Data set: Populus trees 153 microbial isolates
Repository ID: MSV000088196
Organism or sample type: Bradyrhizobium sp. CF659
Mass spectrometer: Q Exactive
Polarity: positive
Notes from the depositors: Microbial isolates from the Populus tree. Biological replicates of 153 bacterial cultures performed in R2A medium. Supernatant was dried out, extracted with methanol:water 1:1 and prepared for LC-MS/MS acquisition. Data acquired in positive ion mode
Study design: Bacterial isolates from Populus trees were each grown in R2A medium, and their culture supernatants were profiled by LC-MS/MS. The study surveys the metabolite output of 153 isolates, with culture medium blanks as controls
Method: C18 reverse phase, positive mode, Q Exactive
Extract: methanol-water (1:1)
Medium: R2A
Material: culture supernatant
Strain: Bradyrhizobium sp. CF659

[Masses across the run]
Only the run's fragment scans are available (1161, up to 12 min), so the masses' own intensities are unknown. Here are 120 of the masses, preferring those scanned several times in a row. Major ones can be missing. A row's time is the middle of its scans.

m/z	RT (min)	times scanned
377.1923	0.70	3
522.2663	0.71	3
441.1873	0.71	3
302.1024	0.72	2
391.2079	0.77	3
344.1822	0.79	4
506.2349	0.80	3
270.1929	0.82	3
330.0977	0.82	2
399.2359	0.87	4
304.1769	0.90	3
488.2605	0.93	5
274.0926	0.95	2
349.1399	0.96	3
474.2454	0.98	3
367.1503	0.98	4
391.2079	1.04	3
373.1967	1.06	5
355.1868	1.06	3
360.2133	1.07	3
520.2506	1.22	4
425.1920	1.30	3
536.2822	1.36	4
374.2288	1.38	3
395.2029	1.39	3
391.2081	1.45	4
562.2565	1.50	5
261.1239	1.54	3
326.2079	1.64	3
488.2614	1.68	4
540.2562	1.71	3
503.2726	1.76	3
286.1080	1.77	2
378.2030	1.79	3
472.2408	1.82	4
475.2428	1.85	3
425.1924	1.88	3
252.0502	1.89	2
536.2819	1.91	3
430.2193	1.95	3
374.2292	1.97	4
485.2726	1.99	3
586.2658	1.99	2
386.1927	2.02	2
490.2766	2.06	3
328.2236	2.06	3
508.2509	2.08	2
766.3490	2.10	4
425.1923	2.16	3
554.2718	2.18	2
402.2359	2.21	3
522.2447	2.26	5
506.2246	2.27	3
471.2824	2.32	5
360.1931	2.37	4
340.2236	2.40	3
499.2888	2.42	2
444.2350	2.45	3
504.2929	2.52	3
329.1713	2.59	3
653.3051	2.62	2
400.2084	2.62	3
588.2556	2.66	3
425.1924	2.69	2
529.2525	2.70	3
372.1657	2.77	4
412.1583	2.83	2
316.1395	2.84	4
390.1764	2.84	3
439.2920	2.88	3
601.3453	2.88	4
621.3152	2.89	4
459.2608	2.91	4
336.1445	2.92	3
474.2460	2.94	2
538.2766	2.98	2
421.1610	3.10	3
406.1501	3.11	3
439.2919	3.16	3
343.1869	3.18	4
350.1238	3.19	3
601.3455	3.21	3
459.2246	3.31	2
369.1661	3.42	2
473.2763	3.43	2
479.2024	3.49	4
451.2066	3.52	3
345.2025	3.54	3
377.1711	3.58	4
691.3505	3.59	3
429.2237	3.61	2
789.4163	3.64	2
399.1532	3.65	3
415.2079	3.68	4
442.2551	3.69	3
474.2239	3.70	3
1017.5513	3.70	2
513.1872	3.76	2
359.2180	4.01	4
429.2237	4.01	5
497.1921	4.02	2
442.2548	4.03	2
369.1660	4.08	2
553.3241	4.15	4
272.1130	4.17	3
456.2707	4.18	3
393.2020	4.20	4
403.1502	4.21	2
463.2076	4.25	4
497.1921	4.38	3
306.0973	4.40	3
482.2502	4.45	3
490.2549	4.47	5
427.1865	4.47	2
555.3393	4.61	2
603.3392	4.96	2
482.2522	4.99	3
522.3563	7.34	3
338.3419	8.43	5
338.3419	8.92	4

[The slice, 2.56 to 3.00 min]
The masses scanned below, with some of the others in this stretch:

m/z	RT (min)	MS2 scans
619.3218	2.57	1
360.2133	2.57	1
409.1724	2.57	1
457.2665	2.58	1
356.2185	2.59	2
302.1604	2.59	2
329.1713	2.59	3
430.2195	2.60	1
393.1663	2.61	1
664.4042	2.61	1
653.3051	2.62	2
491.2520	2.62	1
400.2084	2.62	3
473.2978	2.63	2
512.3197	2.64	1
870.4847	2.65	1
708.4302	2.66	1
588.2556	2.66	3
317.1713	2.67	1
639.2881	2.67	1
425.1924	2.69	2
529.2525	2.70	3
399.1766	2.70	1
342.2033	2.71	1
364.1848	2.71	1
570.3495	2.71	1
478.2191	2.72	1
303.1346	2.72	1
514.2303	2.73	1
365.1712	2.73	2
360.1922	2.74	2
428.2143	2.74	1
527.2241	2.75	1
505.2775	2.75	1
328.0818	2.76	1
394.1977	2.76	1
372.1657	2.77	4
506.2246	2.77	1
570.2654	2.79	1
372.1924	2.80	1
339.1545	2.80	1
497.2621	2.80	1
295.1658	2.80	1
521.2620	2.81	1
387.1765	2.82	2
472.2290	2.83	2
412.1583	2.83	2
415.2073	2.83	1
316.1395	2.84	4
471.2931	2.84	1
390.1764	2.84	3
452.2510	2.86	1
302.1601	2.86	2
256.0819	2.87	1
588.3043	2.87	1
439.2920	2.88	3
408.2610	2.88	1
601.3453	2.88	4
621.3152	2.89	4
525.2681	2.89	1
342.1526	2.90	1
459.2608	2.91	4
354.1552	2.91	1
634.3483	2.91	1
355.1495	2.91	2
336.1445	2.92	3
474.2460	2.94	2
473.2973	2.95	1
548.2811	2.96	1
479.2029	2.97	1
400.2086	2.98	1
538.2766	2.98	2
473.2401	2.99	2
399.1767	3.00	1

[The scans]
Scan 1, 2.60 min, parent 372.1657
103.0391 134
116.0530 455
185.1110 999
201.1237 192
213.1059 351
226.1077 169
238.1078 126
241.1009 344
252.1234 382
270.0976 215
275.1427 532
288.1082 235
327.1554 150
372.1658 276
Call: The ion is C17H26NO8+. This scan alone may not settle the call. Some main peaks are unassigned, so the spectrum may be mixed.

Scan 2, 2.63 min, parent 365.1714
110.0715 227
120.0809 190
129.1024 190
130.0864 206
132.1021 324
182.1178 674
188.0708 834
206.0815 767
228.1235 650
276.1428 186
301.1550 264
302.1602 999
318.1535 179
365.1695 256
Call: Ion formula probably C18H25N2O6+.
Peak formulas, by exact mass: 365.1695 C18H25N2O6+ (precursor); 301.1550 C17H21N2O3+ (loss of CH2O2 + H2O); 228.1235 C11H18NO4+ (loss of C7H7NO2); 206.0815 C11H12NO3+ (loss of C7H13NO3); 188.0708 C11H10NO2+ (loss of C7H15NO4); 182.1178 C10H16NO2+ (loss of C8H9NO4); 132.1021 C6H14NO2+; 130.0864 C6H12NO2+

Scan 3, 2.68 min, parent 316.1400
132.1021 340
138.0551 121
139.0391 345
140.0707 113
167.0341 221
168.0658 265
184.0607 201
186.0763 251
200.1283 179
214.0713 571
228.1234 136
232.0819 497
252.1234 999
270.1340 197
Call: Ion C14H22NO7+, likely [M+H]+ of C14H21NO7; structure open.
Peak formulas, by exact mass: 270.1340 C13H20NO5+ (loss of CH2O2); 252.1234 C13H18NO4+ (loss of CH2O2 + H2O); 232.0819 C9H14NO6+ (loss of C5H8O); 228.1234 C11H18NO4+ (loss of C3H4O3); 214.0713 C9H12NO5+ (loss of C5H10O2); 200.1283 C10H18NO3+ (loss of C4H4O4); 186.0763 C8H12NO4+ (loss of C6H10O3); 184.0607 C8H10NO4+ (loss of C6H12O3); 168.0658 C8H10NO3+ (loss of C6H12O4); 167.0341 C8H7O4+ (loss of C6H15NO3); 140.0707 C7H10NO2+ (loss of C7H12O5); 139.0391 C7H7O3+ (loss of C7H15NO4); 138.0551 C7H8NO2+ (loss of C7H14O5); 132.1021 C6H14NO2+ (loss of C8H8O5)

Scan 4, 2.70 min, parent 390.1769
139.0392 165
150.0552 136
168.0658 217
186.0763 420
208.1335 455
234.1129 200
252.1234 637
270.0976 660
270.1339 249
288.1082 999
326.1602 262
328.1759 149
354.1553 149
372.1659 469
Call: Ion C17H28NO9+, likely [M+H]+ of C17H27NO9; structure open.
Peak formulas, by exact mass: 372.1659 C17H26NO8+ (loss of H2O); 354.1553 C17H24NO7+ (loss of 2 H2O); 328.1759 C16H26NO6+ (loss of CH2O3); 326.1602 C16H24NO6+ (loss of CH2O2 + H2O); 288.1082 C12H18NO7+ (loss of C5H10O2); 270.1339 C13H20NO5+ (loss of C4H8O4); 270.0976 C12H16NO6+ (loss of C5H12O3); 252.1234 C13H18NO4+ (loss of C4H10O5); 208.1335 C12H18NO2+ (loss of C5H10O7); 186.0763 C8H12NO4+; 168.0658 C8H10NO3+; 150.0552 C8H8NO2+; 139.0392 C7H7O3+

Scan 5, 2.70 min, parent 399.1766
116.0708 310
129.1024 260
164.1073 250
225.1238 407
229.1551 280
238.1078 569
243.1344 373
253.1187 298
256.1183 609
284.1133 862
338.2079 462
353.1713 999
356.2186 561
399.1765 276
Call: Ion C18H27N2O8+, likely [M+H]+ of C18H26N2O8; structure open.
Peak formulas, by exact mass: 399.1765 C18H27N2O8+ (precursor); 353.1713 C17H25N2O6+ (loss of CH2O2); 284.1133 C13H18NO6+ (loss of C5H9NO2); 256.1183 C12H18NO5+ (loss of C6H9NO3); 253.1187 C12H17N2O4+ (loss of C6H10O4); 243.1344 C11H19N2O4+ (loss of C7H8O4); 238.1078 C12H16NO4+ (loss of C6H11NO4); 229.1551 C11H21N2O3+ (loss of C7H6O5); 225.1238 C11H17N2O3+ (loss of C7H10O5); 164.1073 C10H14NO+; 116.0708 C5H10NO2+

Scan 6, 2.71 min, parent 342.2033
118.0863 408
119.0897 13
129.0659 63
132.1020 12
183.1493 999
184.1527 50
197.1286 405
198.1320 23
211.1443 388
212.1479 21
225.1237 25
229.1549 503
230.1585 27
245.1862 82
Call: Ion formula probably C16H28N3O5+. Another ion of the same compound would help confirm this.
Peak formulas, by exact mass: 245.1862 C12H25N2O3+ (loss of C4H3NO2); 229.1549 C11H21N2O3+ (loss of C5H7NO2); 211.1443 C11H19N2O2+ (loss of C5H9NO3); 197.1286 C10H17N2O2+ (loss of C6H11NO3); 183.1493 C10H19N2O+ (loss of C6H9NO4); 129.0659 C5H9N2O2+; 118.0863 C5H12NO2+

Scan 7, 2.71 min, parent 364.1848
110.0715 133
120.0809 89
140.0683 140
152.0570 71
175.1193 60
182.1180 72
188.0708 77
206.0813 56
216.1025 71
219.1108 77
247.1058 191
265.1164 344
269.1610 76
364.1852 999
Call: Ion C16H27N3NaO5+, likely [M+Na]+ of C16H27N3O5; structure open.
Peak formulas, by exact mass: 364.1852 C16H27N3NaO5+ (precursor); 265.1164 C11H18N2NaO4+ (loss of C5H9NO); 247.1058 C11H16N2NaO3+ (loss of C5H11NO2); 219.1108 C10H16N2NaO2+ (loss of C6H11NO3); 216.1025 C13H14NO2+; 206.0813 C11H12NO3+; 188.0708 C11H10NO2+; 182.1180 C10H16NO2+ (loss of C6H11N2NaO3); 140.0683 C5H11NNaO2+; 110.0715 C5H8N3+

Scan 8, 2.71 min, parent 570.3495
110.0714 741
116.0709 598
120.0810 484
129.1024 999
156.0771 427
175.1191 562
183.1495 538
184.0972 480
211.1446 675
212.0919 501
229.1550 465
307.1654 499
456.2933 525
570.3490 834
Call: Ion formula probably C27H48N5O8+. This scan alone may not settle the call.
Peak formulas, by exact mass: 570.3490 C27H48N5O8+ (precursor); 456.2933 C22H40N4O6+•; 307.1654 C16H23N2O4+; 229.1550 C11H21N2O3+; 212.0919 C10H14NO4+; 211.1446 C11H19N2O2+; 184.0972 C9H14NO3+; 183.1495 C10H19N2O+; 175.1191 C6H15N4O2+; 156.0771 C6H10N3O2+; 116.0709 C5H10NO2+; 110.0714 C5H8N3+

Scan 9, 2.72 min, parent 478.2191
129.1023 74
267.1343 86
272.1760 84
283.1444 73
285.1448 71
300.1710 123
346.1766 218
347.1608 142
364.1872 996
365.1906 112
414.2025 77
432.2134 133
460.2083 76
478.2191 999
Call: Ion C23H32N3O8+, likely [M+H]+ of C23H31N3O8; structure open.
Peak formulas, by exact mass: 478.2191 C23H32N3O8+ (precursor); 460.2083 C23H30N3O7+ (loss of H2O); 432.2134 C22H30N3O6+ (loss of CH2O2); 414.2025 C22H28N3O5+ (loss of CH2O2 + H2O); 364.1872 C18H26N3O5+ (loss of C5H6O3); 347.1608 C18H23N2O5+ (loss of C5H9NO3); 346.1766 C18H24N3O4+ (loss of C5H8O4); 300.1710 C17H22N3O2+ (loss of C6H10O6); 285.1448 C13H21N2O5+ (loss of C10H11NO3); 283.1444 C17H19N2O2+ (loss of C6H13NO6); 272.1760 C16H22N3O+; 267.1343 C13H19N2O4+

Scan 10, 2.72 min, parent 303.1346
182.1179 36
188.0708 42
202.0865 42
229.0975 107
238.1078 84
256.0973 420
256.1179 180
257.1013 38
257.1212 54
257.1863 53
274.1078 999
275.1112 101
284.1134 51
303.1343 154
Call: Candidate ion formulas, none certain: C16H19N2O4+, score 0.35.

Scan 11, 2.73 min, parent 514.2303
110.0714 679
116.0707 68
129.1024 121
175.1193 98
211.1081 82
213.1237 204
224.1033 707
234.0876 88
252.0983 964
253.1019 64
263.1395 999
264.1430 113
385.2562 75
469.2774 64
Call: Ion formula probably C25H32N5O7+.
Peak formulas, by exact mass: 263.1395 C14H19N2O3+; 252.0983 C11H14N3O4+; 234.0876 C11H12N3O3+; 224.1033 C10H14N3O3+; 213.1237 C10H17N2O3+; 211.1081 C10H15N2O3+; 175.1193 C6H15N4O2+; 116.0707 C5H10NO2+; 110.0714 C5H8N3+

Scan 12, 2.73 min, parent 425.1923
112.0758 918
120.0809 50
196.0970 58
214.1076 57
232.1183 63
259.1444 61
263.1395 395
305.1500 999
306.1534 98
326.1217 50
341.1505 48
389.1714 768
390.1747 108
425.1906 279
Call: Ion C20H29N2O8+, likely [M+H]+ of C20H28N2O8; structure open.
Peak formulas, by exact mass: 425.1906 C20H29N2O8+ (precursor); 389.1714 C20H25N2O6+ (loss of 2 H2O); 341.1505 C19H21N2O4+; 305.1500 C16H21N2O4+ (loss of C4H8O4); 263.1395 C14H19N2O3+ (loss of C6H10O5); 259.1444 C15H19N2O2+ (loss of C5H10O6); 232.1183 C10H18NO5+ (loss of C10H11NO3); 214.1076 C10H16NO4+; 196.0970 C10H14NO3+; 112.0758 C6H10NO+

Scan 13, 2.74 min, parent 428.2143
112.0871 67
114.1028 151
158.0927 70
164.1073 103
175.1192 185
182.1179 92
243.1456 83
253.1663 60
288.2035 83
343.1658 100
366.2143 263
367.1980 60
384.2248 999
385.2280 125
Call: Candidate ion formulas, none certain: C18H30N5O7+, score 0.13. Precursor loses CO2 to 384.2248. By mass alone: 164.1073 C10H14NO+, 158.0927 C6H12N3O2+, 114.1028 C5H12N3+, 112.0871 C5H10N3+.

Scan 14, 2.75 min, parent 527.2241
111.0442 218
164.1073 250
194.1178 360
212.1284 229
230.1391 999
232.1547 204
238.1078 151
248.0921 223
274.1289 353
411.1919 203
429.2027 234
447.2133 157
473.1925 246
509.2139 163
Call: Candidate ion formulas, none certain: C24H35N2O11+, score 0.81. If right, neutral C24H34N2O11, [M+H]+. Assuming C24H35N2O11+: assigned product ions: 509.2139 C24H33N2O10+, 473.1925 C24H29N2O8+, 447.2133 C23H31N2O7+, 429.2027 C23H29N2O6+, 411.1919 C23H27N2O5+, 274.1289 C12H20NO6+, 248.0921 C13H14NO4+, 238.1078 C12H16NO4+, 232.1547 C11H22NO4+, 230.1391 C11H20NO4+, 212.1284 C11H18NO3+, 194.1178 C11H16NO2+, 164.1073 C10H14NO+, 111.0442 C6H7O2+. Precursor loses H2O to 509.2139, 3 H2O to 473.1925.

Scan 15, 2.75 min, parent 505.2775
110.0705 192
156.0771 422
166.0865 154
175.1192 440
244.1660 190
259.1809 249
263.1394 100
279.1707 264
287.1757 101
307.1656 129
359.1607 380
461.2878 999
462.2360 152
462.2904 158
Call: Ion formula probably C24H37N6O6+. This scan alone may not settle the call.
Peak formulas, by exact mass: 462.2360 C22H32N5O6+ (loss of C2H5N); 461.2878 C23H37N6O4+ (loss of CO2); 359.1607 C19H23N2O5+ (loss of C5H14N4O); 307.1656 C16H23N2O4+ (loss of C8H14N4O2); 287.1757 C17H23N2O2+; 279.1707 C15H23N2O3+; 263.1394 C14H19N2O3+; 259.1809 C16H23N2O+; 244.1660 C11H22N3O3+; 175.1192 C6H15N4O2+; 166.0865 C9H12NO2+; 156.0771 C6H10N3O2+; 110.0705 C5H8N3+

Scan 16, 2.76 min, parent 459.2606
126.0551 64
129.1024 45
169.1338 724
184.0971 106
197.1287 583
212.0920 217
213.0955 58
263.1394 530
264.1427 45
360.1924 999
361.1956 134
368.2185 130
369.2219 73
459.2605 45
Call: Ion C24H35N4O5+, likely [M+H]+ of C24H34N4O5; structure open.
Structure candidates for C24H34N4O5 [M+H]+, most likely first: CC(C)C(N)C(=O)N1CCCC1C(=O)N1CCCC1C(=O)NC(Cc1ccccc1)C(=O)O (in silico): 0.23; something else: 0.77
Peak formulas, by exact mass: 459.2605 C24H35N4O5+ (precursor); 368.2185 C18H30N3O5+ (loss of C6H5N); 360.1924 C19H26N3O4+ (loss of C5H9NO); 263.1394 C14H19N2O3+ (loss of C10H16N2O2); 212.0920 C10H14NO4+; 197.1287 C10H17N2O2+; 184.0971 C9H14NO3+; 169.1338 C9H17N2O+; 126.0551 C6H8NO2+

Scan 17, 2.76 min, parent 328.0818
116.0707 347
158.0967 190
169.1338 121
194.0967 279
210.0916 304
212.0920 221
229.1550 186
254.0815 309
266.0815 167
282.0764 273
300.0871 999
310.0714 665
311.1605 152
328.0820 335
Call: Ion C17H14NO6+, likely [M+H]+ of C17H13NO6; structure open.
Peak formulas, by exact mass: 328.0820 C17H14NO6+ (precursor); 310.0714 C17H12NO5+ (loss of H2O); 300.0871 C16H14NO5+ (loss of CO); 282.0764 C16H12NO4+ (loss of CH2O2); 266.0815 C16H12NO3+ (loss of CH2O3); 254.0815 C15H12NO3+ (loss of C2H2O3); 210.0916 C14H12NO+ (loss of C3H2O5); 194.0967 C14H12N+ (loss of C3H2O6)

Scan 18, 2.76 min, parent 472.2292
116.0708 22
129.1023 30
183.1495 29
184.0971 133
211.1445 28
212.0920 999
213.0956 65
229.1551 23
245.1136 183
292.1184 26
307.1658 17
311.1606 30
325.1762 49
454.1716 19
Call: Ion C21H34N3O9+, likely [M+H]+ of C21H33N3O9; structure open.
Peak formulas, by exact mass: 325.1762 C16H25N2O5+ (loss of C5H9NO4); 245.1136 C10H17N2O5+; 212.0920 C10H14NO4+; 184.0971 C9H14NO3+

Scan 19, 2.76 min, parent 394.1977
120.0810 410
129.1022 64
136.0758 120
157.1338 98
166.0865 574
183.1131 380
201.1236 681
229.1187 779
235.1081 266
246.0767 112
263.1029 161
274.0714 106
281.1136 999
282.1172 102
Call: Tentatively Leu-Asp-Phe, CC(C)CC(N)C(=O)NC(CC(=O)O)C(=O)NC(Cc1ccccc1)C(=O)O or a related isomer (C19H27N3O6, [M+H]+).
Peak formulas, by exact mass: 281.1136 C13H17N2O5+ (loss of C6H11NO); 263.1029 C13H15N2O4+ (loss of C6H13NO2); 246.0767 C13H12NO4+ (loss of C6H16N2O2); 235.1081 C12H15N2O3+ (loss of C7H13NO3); 229.1187 C10H17N2O4+ (loss of C9H11NO2); 201.1236 C9H17N2O3+ (loss of C10H11NO3); 183.1131 C9H15N2O2+; 166.0865 C9H12NO2+; 157.1338 C8H17N2O+; 136.0758 C8H10NO+

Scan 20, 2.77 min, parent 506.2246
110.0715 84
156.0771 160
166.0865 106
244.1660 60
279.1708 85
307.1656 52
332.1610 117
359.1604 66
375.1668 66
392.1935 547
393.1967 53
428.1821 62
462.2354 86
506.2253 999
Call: Ion C23H32N5O8+, likely [M+H]+ of C23H31N5O8; structure open. This scan alone may not settle the call.
Structure candidates for C23H31N5O8 [M+H]+, most likely first: CC(=O)NC(CO)C(=O)NC(CC(N)=O)C(=O)N1CCCC1C(=O)NC(Cc1ccccc1)C(=O)O (in silico): 0.13; something else: 0.87
Peak formulas, by exact mass: 506.2253 C23H32N5O8+ (precursor); 462.2354 C22H32N5O6+ (loss of CO2); 428.1821 C22H26N3O6+ (loss of CH6N2O2); 392.1935 C18H26N5O5+ (loss of C5H6O3); 375.1668 C18H23N4O5+ (loss of C5H9NO3); 359.1604 C19H23N2O5+ (loss of C4H9N3O3); 332.1610 C17H22N3O4+ (loss of C6H10N2O4); 307.1656 C16H23N2O4+ (loss of C7H9N3O4); 279.1708 C15H23N2O3+; 244.1660 C11H22N3O3+; 166.0865 C9H12NO2+; 156.0771 C6H10N3O2+; 110.0715 C5H8N3+

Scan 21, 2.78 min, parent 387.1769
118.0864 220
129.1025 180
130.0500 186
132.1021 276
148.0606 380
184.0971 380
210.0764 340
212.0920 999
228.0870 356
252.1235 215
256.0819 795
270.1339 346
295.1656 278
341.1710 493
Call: Ion C17H27N2O8+, likely [M+H]+ of C17H26N2O8; structure open. Likely class: Carboxylic acids and derivatives.
Peak formulas, by exact mass: 341.1710 C16H25N2O6+ (loss of CH2O2); 295.1656 C15H23N2O4+ (loss of C2H4O4); 270.1339 C13H20NO5+ (loss of C4H7NO3); 256.0819 C11H14NO6+ (loss of C6H13NO2); 252.1235 C13H18NO4+ (loss of C4H9NO4); 228.0870 C10H14NO5+ (loss of C7H13NO3); 212.0920 C10H14NO4+ (loss of C7H13NO4); 210.0764 C10H12NO4+ (loss of C7H15NO4); 184.0971 C9H14NO3+; 148.0606 C5H10NO4+; 132.1021 C6H14NO2+; 130.0500 C5H8NO3+; 118.0864 C5H12NO2+

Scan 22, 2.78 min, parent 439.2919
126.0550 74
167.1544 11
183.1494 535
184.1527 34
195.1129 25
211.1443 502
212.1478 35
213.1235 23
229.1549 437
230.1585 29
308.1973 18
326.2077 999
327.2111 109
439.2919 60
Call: Ion C22H39N4O5+, likely [M+H]+ of C22H38N4O5; structure open.
Structure candidates for C22H38N4O5 [M+H]+, most likely first: CC(C)CC(N)C(=O)N1CCCC1C(=O)N1CCCC1C(=O)NC(CC(C)C)C(=O)O: 0.09; CCC(C)C(N)C(=O)N1CCCC1C(=O)N1CCCC1C(=O)NC(CC(C)C)C(=O)O (in silico): 0.07; CCC(C)C(NC(=O)C1CCCN1C(=O)C1CCCN1C(=O)C(N)CC(C)C)C(=O)O (in silico): 0.04; CCC(C)C(N)C(=O)N1CCCC1C(=O)N1CCCC1C(=O)NC(C(=O)O)C(C)CC (in silico): 0.04; something else: 0.76
Peak formulas, by exact mass: 439.2919 C22H39N4O5+ (precursor); 326.2077 C16H28N3O4+ (loss of C6H11NO); 229.1549 C11H21N2O3+; 211.1443 C11H19N2O2+; 183.1494 C10H19N2O+; 126.0550 C6H8NO2+

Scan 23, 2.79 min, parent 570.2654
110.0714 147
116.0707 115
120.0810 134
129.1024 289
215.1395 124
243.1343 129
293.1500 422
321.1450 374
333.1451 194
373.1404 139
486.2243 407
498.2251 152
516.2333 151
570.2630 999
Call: Candidate ion formulas, none certain: C26H40N3O11+, score 0.15. Precursor loses 3 H2O to 516.2333. By mass alone: 116.0707 C5H10NO2+, 110.0714 C5H8N3+. Often a marker: 110.0714 (histidine immonium); isomers are possible.

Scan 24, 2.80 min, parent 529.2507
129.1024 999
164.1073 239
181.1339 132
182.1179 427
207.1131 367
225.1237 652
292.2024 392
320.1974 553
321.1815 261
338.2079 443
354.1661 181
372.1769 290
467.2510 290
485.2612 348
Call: Candidate ion formulas, none certain: C23H37N4O10+, score 0.13. Precursor loses CO2 to 485.2612. By mass alone: 164.1073 C10H14NO+.

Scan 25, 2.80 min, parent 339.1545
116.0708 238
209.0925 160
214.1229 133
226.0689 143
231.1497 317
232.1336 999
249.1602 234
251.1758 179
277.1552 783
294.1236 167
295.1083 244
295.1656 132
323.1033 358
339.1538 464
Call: Ion formula probably C16H23N2O6+. This scan alone may not settle the call.
Peak formulas, by exact mass: 339.1538 C16H23N2O6+ (precursor); 295.1656 C15H23N2O4+ (loss of CO2); 277.1552 C15H21N2O3+ (loss of CH2O3); 251.1758 C14H23N2O2+ (loss of C2O4); 249.1602 C14H21N2O2+ (loss of C2H2O4); 232.1336 C14H18NO2+ (loss of C2H5NO4); 231.1497 C14H19N2O+ (loss of C2H4O5); 214.1229 C14H16NO+ (loss of C2H7NO5); 209.0925 C10H13N2O3+ (loss of C6H10O3); 116.0708 C5H10NO2+

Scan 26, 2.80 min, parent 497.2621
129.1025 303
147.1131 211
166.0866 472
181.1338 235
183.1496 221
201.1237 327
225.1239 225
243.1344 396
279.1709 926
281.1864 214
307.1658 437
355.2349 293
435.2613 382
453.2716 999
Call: Precursor loses CO2 to 453.2716. By mass alone: 147.1131 C6H15N2O2+.

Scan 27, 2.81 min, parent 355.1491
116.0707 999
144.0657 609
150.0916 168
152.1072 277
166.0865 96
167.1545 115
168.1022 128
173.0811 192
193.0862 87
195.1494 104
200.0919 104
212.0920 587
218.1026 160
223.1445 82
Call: Ion formula probably C16H23N2O7+. This scan alone may not settle the call.
Peak formulas, by exact mass: 223.1445 C12H19N2O2+ (loss of C4H4O5); 218.1026 C9H16NO5+ (loss of C7H7NO2); 212.0920 C10H14NO4+ (loss of C6H9NO3); 200.0919 C9H14NO4+ (loss of C7H9NO3); 195.1494 C11H19N2O+ (loss of C5H4O6); 193.0862 C11H13O3+ (loss of C5H10N2O4); 173.0811 C8H13O4+ (loss of C8H10N2O3); 168.1022 C9H14NO2+ (loss of C7H9NO5); 167.1545 C10H19N2+ (loss of C6H4O7); 166.0865 C9H12NO2+ (loss of C7H11NO5); 152.1072 C9H14NO+; 150.0916 C9H12NO+; 144.0657 C6H10NO3+; 116.0707 C5H10NO2+

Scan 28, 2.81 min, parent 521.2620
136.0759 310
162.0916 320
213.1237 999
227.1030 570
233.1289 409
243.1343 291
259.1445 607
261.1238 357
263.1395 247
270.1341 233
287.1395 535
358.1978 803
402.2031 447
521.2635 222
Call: Ion C25H37N4O8+, likely [M+H]+ of C25H36N4O8; structure open. This scan alone may not settle the call.
Peak formulas, by exact mass: 521.2635 C25H37N4O8+ (precursor); 402.2031 C21H28N3O5+ (loss of C4H9NO3); 358.1978 C16H28N3O6+ (loss of C9H9NO2); 287.1395 C16H19N2O3+; 270.1341 C13H20NO5+; 263.1395 C14H19N2O3+; 261.1238 C14H17N2O3+; 259.1445 C15H19N2O2+; 243.1343 C11H19N2O4+; 233.1289 C13H17N2O2+; 227.1030 C10H15N2O4+; 213.1237 C10H17N2O3+; 162.0916 C10H12NO+; 136.0759 C8H10NO+

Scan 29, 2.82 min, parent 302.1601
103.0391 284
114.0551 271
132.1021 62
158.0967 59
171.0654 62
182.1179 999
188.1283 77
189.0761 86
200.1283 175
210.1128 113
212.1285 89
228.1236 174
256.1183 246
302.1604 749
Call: The ion is C14H24NO6+.
Peak formulas, by exact mass: 302.1604 C14H24NO6+ (precursor); 256.1183 C12H18NO5+ (loss of C2H6O); 228.1236 C11H18NO4+ (loss of C3H6O2); 212.1285 C11H18NO3+ (loss of C3H6O3); 210.1128 C11H16NO3+ (loss of C3H8O3); 200.1283 C10H18NO3+ (loss of C4H6O3); 189.0761 C8H13O5+ (loss of C6H11NO); 188.1283 C9H18NO3+ (loss of C5H6O3); 182.1179 C10H16NO2+ (loss of C4H8O4); 171.0654 C8H11O4+ (loss of C6H13NO2); 158.0967 C11H12N+; 132.1021 C6H14NO2+ (loss of C8H10O4); 114.0551 C5H8NO2+ (loss of C9H16O4); 103.0391 C4H7O3+ (loss of C10H17NO3)

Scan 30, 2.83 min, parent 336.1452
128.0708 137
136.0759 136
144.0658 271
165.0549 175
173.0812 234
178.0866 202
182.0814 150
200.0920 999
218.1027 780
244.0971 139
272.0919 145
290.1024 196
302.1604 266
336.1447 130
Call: The ion is C17H22NO6+.
Peak formulas, by exact mass: 336.1447 C17H22NO6+ (precursor); 290.1024 C15H16NO5+ (loss of C2H6O); 272.0919 C15H14NO4+; 244.0971 C14H14NO3+ (loss of C3H8O3); 218.1027 C9H16NO5+ (loss of C8H6O); 200.0920 C9H14NO4+ (loss of C8H8O2); 182.0814 C9H12NO3+ (loss of C8H10O3); 178.0866 C10H12NO2+ (loss of C7H10O4); 173.0812 C8H13O4+ (loss of C9H9NO2); 165.0549 C9H9O3+ (loss of C8H13NO3); 144.0658 C6H10NO3+ (loss of C11H12O3); 136.0759 C8H10NO+; 128.0708 C6H10NO2+

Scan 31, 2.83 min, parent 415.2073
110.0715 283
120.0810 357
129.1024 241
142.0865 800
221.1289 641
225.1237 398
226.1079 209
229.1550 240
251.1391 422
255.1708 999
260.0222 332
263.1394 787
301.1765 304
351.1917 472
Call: Ion C19H31N2O8+, likely [M+H]+ of C19H30N2O8; structure open. This scan alone may not settle the call.
Peak formulas, by exact mass: 351.1917 C18H27N2O5+ (loss of CH2O2 + H2O); 301.1765 C14H25N2O5+ (loss of C5H6O3); 263.1394 C14H19N2O3+ (loss of C5H12O5); 255.1708 C13H23N2O3+ (loss of C6H8O5); 251.1391 C13H19N2O3+ (loss of C6H12O5); 229.1550 C11H21N2O3+ (loss of C8H10O5); 226.1079 C11H16NO4+ (loss of C8H15NO4); 225.1237 C11H17N2O3+ (loss of C8H14O5); 221.1289 C12H17N2O2+ (loss of C7H14O6); 142.0865 C7H12NO2+

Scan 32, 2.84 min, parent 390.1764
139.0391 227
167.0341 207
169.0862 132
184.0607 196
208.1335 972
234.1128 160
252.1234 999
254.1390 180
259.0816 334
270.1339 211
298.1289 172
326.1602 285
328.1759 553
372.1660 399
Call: The ion is C17H28NO9+.
Peak formulas, by exact mass: 372.1660 C17H26NO8+ (loss of H2O); 328.1759 C16H26NO6+ (loss of CH2O3); 326.1602 C16H24NO6+ (loss of CH2O2 + H2O); 298.1289 C14H20NO6+ (loss of C3H8O3); 270.1339 C13H20NO5+ (loss of C4H8O4); 259.0816 C11H15O7+ (loss of C6H13NO2); 254.1390 C13H20NO4+ (loss of C4H8O5); 252.1234 C13H18NO4+ (loss of C4H10O5); 208.1335 C12H18NO2+ (loss of C5H10O7); 184.0607 C8H10NO4+; 169.0862 C9H13O3+; 167.0341 C8H7O4+; 139.0391 C7H7O3+

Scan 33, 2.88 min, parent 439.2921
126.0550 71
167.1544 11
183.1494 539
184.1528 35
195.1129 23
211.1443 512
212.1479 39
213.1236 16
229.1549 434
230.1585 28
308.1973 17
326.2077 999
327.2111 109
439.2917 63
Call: Ion C22H39N4O5+, likely [M+H]+ of C22H38N4O5; structure open.
Structure candidates for C22H38N4O5 [M+H]+, most likely first: CC(C)CC(N)C(=O)N1CCCC1C(=O)N1CCCC1C(=O)NC(CC(C)C)C(=O)O: 0.09; CCC(C)C(N)C(=O)N1CCCC1C(=O)N1CCCC1C(=O)NC(CC(C)C)C(=O)O (in silico): 0.07; CCC(C)C(NC(=O)C1CCCN1C(=O)C1CCCN1C(=O)C(N)CC(C)C)C(=O)O (in silico): 0.04; CCC(C)C(N)C(=O)N1CCCC1C(=O)N1CCCC1C(=O)NC(C(=O)O)C(C)CC (in silico): 0.04; something else: 0.76
Peak formulas, by exact mass: 439.2917 C22H39N4O5+ (precursor); 326.2077 C16H28N3O4+ (loss of C6H11NO); 229.1549 C11H21N2O3+; 211.1443 C11H19N2O2+; 183.1494 C10H19N2O+; 126.0550 C6H8NO2+

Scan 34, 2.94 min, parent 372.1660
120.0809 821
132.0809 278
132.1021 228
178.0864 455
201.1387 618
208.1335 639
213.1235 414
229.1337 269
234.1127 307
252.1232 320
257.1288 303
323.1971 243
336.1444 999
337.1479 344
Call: Ion C17H26NO8+, likely [M+H]+ of C17H25NO8; structure open.
Peak formulas, by exact mass: 336.1444 C17H22NO6+ (loss of 2 H2O); 252.1232 C13H18NO4+ (loss of C4H8O4); 234.1127 C13H16NO3+ (loss of C4H10O5); 208.1335 C12H18NO2+ (loss of C5H8O6); 178.0864 C10H12NO2+ (loss of C7H14O6); 132.1021 C6H14NO2+; 132.0809 C9H10N+

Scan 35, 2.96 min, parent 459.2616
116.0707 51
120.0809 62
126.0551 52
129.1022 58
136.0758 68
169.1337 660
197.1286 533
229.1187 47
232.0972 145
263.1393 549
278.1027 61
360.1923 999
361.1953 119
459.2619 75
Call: Ion C24H35N4O5+, likely [M+H]+ of C24H34N4O5; structure open.
Structure candidates for C24H34N4O5 [M+H]+, most likely first: CC(C)C(N)C(=O)N1CCCC1C(=O)N1CCCC1C(=O)NC(Cc1ccccc1)C(=O)O (in silico): 0.23; something else: 0.77
Peak formulas, by exact mass: 459.2619 C24H35N4O5+ (precursor); 360.1923 C19H26N3O4+ (loss of C5H9NO); 278.1027 C14H16NO5+ (loss of C10H19N3); 263.1393 C14H19N2O3+ (loss of C10H16N2O2); 232.0972 C13H14NO3+; 229.1187 C10H17N2O4+; 197.1286 C10H17N2O2+; 169.1337 C9H17N2O+; 136.0758 C8H10NO+; 126.0551 C6H8NO2+; 116.0707 C5H10NO2+

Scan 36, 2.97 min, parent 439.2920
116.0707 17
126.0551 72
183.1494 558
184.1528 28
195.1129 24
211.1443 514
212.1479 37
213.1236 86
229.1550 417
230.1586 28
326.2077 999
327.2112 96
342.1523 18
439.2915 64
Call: Ion C22H39N4O5+, likely [M+H]+ of C22H38N4O5; structure open. Likely class: Polypeptides.
Structure candidates for C22H38N4O5 [M+H]+, most likely first: CC(C)CC(N)C(=O)N1CCCC1C(=O)N1CCCC1C(=O)NC(CC(C)C)C(=O)O: 0.09; CCC(C)C(N)C(=O)N1CCCC1C(=O)N1CCCC1C(=O)NC(CC(C)C)C(=O)O (in silico): 0.07; CCC(C)C(NC(=O)C1CCCN1C(=O)C1CCCN1C(=O)C(N)CC(C)C)C(=O)O (in silico): 0.04; CCC(C)C(N)C(=O)N1CCCC1C(=O)N1CCCC1C(=O)NC(C(=O)O)C(C)CC (in silico): 0.04; something else: 0.76
Peak formulas, by exact mass: 439.2915 C22H39N4O5+ (precursor); 326.2077 C16H28N3O4+ (loss of C6H11NO); 229.1550 C11H21N2O3+; 213.1236 C10H17N2O3+; 211.1443 C11H19N2O2+; 183.1494 C10H19N2O+; 126.0551 C6H8NO2+

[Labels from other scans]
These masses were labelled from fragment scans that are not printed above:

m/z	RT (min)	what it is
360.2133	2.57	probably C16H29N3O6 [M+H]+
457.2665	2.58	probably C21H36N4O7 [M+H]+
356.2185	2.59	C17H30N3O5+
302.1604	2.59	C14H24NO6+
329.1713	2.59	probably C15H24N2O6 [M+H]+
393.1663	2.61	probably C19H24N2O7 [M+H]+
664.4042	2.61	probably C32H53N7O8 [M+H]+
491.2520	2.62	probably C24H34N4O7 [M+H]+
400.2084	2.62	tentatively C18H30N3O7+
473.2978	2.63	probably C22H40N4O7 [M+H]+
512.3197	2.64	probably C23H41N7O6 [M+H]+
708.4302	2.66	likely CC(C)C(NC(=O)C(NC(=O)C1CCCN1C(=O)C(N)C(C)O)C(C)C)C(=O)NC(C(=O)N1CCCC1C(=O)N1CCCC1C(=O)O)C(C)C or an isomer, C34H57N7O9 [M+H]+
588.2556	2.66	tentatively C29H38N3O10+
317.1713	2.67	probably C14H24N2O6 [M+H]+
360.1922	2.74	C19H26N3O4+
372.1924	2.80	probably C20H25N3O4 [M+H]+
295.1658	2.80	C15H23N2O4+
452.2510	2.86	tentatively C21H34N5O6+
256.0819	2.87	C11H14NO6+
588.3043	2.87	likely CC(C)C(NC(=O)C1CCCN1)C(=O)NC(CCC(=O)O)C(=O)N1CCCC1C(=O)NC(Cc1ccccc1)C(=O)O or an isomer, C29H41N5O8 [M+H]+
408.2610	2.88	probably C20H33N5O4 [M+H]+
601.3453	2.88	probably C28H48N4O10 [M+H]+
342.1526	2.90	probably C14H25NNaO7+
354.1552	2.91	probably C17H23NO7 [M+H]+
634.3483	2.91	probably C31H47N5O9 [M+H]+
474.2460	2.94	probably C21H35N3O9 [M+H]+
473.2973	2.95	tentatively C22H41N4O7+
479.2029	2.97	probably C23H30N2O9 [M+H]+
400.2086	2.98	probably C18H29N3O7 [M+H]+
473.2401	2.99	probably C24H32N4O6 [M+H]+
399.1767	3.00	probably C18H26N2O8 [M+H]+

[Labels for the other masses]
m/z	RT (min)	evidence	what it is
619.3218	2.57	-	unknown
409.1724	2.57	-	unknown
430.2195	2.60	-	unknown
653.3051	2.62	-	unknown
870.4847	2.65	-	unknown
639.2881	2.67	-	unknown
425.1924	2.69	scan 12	probably C20H28N2O8 [M+H]+
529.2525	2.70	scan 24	unknown
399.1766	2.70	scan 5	probably C18H26N2O8 [M+H]+
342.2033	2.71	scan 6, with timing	probably [M+H]+ of the molecule that gives 364.1848 (C16H27N3O5)
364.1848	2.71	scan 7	probably C16H27N3O5 [M+Na]+
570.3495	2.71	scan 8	tentatively C27H48N5O8+
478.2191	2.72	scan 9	probably C23H31N3O8 [M+H]+
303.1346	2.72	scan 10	unknown
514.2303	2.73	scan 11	tentatively C25H32N5O7+
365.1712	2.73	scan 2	tentatively C18H25N2O6+
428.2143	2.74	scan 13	unknown
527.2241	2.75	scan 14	unknown
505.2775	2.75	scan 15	tentatively C24H37N6O6+
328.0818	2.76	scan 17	probably C17H13NO6 [M+H]+
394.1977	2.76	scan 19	tentatively Leu-Asp-Phe or an isomer, C19H27N3O6 [M+H]+
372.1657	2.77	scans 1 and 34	probably C17H25NO8 [M+H]+
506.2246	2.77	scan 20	probably C23H31N5O8 [M+H]+
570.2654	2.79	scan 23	unknown
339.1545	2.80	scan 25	tentatively C16H23N2O6+
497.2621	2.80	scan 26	unknown
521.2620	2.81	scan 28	probably C25H36N4O8 [M+H]+
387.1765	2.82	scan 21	probably C17H26N2O8 [M+H]+
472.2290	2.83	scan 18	probably C21H33N3O9 [M+H]+
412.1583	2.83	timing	probably [M+Na]+ of the molecule that gives 390.1764 (C17H27NO9)
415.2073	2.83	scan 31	probably C19H30N2O8 [M+H]+
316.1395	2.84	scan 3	probably C14H21NO7 [M+H]+
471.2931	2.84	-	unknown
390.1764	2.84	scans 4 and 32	probably C17H27NO9 [M+H]+
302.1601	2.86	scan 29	C14H24NO6+
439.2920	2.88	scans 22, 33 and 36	probably C22H38N4O5 [M+H]+
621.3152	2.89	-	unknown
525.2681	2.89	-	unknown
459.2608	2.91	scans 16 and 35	probably C24H34N4O5 [M+H]+
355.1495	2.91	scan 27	tentatively C16H23N2O7+
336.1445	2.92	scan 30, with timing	probably [M+H-H2O]+ of the molecule that gives 354.1552 (C17H23NO7)
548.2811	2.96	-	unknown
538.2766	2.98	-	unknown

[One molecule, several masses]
- At 2.71 min, 2 masses probably come from one molecule, C16H27N3O5: 364.1848 [M+Na]+ and 342.2033 [M+H]+.
- At 2.84 min, 2 masses probably come from one molecule, C17H27NO9: 390.1764 [M+H]+ and 412.1583 [M+Na]+.
- At 2.91 min, 2 masses probably come from one molecule, C17H23NO7: 354.1552 [M+H]+ and 336.1445 [M+H-H2O]+.